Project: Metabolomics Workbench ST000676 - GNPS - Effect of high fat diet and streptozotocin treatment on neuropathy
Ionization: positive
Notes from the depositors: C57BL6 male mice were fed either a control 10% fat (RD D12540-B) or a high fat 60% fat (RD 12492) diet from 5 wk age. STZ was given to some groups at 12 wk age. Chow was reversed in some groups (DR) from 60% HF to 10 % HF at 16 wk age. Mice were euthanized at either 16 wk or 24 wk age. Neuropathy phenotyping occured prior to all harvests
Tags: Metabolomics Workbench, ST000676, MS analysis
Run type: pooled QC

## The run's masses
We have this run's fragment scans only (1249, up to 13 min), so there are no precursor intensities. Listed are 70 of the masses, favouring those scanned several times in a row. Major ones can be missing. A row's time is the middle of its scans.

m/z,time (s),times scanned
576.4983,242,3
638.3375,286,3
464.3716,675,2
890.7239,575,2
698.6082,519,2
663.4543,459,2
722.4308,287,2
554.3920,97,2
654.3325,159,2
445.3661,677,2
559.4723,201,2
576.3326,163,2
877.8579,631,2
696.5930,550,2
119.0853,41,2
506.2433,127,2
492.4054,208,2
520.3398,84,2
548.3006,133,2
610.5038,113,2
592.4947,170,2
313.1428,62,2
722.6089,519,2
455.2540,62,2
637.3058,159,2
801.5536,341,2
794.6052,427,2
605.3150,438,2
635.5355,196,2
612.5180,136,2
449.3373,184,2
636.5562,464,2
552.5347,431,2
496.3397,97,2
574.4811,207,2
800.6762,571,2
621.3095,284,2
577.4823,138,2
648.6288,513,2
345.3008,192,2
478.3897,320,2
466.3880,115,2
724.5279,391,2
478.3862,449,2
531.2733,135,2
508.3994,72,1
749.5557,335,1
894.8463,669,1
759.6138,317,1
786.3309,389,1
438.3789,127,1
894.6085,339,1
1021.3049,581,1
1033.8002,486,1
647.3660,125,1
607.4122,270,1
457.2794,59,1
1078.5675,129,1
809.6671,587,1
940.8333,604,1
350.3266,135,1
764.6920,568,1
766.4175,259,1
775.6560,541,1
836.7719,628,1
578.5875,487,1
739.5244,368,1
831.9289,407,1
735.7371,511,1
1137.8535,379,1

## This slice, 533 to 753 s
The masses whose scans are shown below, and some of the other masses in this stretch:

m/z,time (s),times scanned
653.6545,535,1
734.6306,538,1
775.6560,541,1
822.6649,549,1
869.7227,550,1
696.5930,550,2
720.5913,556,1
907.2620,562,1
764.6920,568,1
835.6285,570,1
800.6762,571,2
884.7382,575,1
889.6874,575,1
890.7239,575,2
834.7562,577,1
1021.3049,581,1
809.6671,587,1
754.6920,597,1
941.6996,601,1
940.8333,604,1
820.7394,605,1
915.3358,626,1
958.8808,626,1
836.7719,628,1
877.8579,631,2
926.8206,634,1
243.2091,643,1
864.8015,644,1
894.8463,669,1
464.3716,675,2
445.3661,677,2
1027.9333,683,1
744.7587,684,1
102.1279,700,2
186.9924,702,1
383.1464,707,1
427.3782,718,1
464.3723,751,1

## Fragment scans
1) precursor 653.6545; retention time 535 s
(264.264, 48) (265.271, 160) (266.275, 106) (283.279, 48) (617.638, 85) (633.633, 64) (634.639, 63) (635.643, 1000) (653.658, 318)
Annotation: Neutral losses: H2O to 635.643. Candidate ion formulas, none certain: C41H85N2O3+ 0.90. Top candidate: [M+H]+ of C41H84N2O3. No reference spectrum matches.

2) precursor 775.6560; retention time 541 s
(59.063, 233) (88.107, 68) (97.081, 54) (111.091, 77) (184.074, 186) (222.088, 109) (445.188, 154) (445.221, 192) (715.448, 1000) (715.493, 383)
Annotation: Best ion formula, uncertain: C47H87N2O6+. Another ion of the same compound would help confirm this.

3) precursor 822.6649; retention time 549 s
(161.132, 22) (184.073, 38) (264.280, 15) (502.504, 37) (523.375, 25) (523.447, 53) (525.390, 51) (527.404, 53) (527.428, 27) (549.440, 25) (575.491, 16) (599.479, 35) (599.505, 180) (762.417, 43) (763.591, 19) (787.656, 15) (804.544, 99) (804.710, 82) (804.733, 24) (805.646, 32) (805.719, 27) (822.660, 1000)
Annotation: Neutral losses: C3H9N to 763.591. Small ions: 161.132 C12H17+. Formula: undetermined. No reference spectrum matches.

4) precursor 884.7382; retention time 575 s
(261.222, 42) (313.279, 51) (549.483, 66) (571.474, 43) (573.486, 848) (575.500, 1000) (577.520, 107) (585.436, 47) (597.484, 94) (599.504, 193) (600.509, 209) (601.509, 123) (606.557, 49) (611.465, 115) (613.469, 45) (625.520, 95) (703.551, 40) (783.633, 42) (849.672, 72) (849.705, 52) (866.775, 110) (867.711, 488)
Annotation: The ion is C55H98NO7+. Likely class: Glycerolipids.
Peak assignments: 261.222: C18H29O+; 571.474: C37H63O4+; 573.486: C37H65O4+; 577.520: C37H69O4+; 597.484: C39H65O4+; 599.504: C39H67O4+; 600.509: C39H68O4+•; 601.509: C38H67NO4+•; 611.465: C39H63O5+; 625.520: C41H69O4+; 867.711: C55H95O7+ loss of NH3

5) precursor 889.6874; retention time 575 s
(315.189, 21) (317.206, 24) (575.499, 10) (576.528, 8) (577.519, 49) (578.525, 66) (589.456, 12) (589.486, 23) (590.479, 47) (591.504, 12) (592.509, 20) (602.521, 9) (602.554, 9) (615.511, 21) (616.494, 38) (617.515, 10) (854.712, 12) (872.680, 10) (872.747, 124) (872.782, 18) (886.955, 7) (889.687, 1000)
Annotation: The ion is C55H94NaO7+. Another ion of the same compound would help confirm this.

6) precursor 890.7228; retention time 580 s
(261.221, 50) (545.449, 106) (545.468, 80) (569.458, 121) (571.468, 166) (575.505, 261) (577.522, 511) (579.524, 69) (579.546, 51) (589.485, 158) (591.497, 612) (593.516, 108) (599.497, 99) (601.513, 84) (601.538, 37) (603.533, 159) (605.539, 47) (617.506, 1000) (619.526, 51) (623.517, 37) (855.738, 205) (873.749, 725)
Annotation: The ion is C57H96NO6+.

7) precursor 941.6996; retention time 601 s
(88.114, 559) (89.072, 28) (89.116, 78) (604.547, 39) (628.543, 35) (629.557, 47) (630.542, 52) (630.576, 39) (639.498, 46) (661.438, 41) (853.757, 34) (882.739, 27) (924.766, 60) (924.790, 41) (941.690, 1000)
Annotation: The ion is C59H98KO6+. Another ion of the same compound would help confirm this.

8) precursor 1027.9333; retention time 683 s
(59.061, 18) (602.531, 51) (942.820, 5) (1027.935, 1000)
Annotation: Best ion formula, uncertain: C65H123N2O6+. Another ion of the same compound would help confirm this.

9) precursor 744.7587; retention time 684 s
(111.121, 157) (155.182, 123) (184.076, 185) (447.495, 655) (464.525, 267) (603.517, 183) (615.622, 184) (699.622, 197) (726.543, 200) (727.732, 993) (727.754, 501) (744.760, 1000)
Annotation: Best ion formula, uncertain: C50H98NO2+.
Peak assignments: 447.495: C32H63+; 727.732: C50H95O2+ loss of NH3; 744.760: C50H98NO2+ precursor

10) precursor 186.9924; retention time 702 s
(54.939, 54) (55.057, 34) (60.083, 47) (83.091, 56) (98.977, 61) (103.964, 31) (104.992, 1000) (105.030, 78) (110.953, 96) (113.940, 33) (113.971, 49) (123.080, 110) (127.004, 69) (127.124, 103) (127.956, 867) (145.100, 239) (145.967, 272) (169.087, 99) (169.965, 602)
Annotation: Neutral losses: NH3 to 169.965. Formula: undetermined. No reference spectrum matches.

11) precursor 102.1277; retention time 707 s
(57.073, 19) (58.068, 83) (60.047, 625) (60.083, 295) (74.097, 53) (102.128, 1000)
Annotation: Best ion formula, uncertain: C6H16N+.

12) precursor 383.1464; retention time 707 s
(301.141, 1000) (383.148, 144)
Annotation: Candidate ion formulas, none certain: C20H24NaO6+ 0.14. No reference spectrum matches.

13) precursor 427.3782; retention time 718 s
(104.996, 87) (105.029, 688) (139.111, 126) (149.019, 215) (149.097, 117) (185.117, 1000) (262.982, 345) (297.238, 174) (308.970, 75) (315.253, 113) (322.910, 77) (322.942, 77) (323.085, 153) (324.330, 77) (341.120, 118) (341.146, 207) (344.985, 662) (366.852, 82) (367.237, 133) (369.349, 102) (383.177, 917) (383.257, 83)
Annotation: The ion is C26H51O4+. A better scan would help confirm this.

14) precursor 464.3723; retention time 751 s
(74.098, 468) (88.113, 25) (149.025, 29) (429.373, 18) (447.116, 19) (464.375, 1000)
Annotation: Best ion formula, uncertain: C28H50NO4+. A better scan would help confirm this.

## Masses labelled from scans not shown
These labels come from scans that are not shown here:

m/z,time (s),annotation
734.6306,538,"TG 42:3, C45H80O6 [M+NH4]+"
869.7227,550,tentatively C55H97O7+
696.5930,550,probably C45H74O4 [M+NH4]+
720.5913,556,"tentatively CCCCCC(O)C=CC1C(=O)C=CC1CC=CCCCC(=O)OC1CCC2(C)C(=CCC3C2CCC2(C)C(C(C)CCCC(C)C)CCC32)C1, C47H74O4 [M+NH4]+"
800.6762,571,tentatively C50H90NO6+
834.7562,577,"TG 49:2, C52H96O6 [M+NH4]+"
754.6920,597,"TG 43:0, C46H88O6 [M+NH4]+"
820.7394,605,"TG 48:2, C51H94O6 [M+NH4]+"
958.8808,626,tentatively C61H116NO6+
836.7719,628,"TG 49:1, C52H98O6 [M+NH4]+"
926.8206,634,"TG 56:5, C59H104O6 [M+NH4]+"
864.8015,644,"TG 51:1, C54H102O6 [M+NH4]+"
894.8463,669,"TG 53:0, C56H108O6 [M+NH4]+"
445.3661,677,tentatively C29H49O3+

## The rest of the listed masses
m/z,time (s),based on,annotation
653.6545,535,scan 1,no label
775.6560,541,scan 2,tentatively C47H87N2O6+
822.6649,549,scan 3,no label
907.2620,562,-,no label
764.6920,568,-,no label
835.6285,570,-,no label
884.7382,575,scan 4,C55H98NO7+
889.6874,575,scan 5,probably C55H94NaO7+
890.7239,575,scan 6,probably C57H96NO6+
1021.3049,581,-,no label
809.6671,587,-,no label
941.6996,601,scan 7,probably C59H98KO6+
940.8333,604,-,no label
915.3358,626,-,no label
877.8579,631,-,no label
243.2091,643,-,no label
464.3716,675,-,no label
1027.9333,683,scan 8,tentatively C65H123N2O6+
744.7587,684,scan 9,tentatively C50H98NO2+
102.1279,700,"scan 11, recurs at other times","tentatively C6H16N+ (perhaps background, or a peak's tail)"
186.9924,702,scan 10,no label
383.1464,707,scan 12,no label
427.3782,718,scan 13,probably C26H51O4+
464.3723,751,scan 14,tentatively C28H50NO4+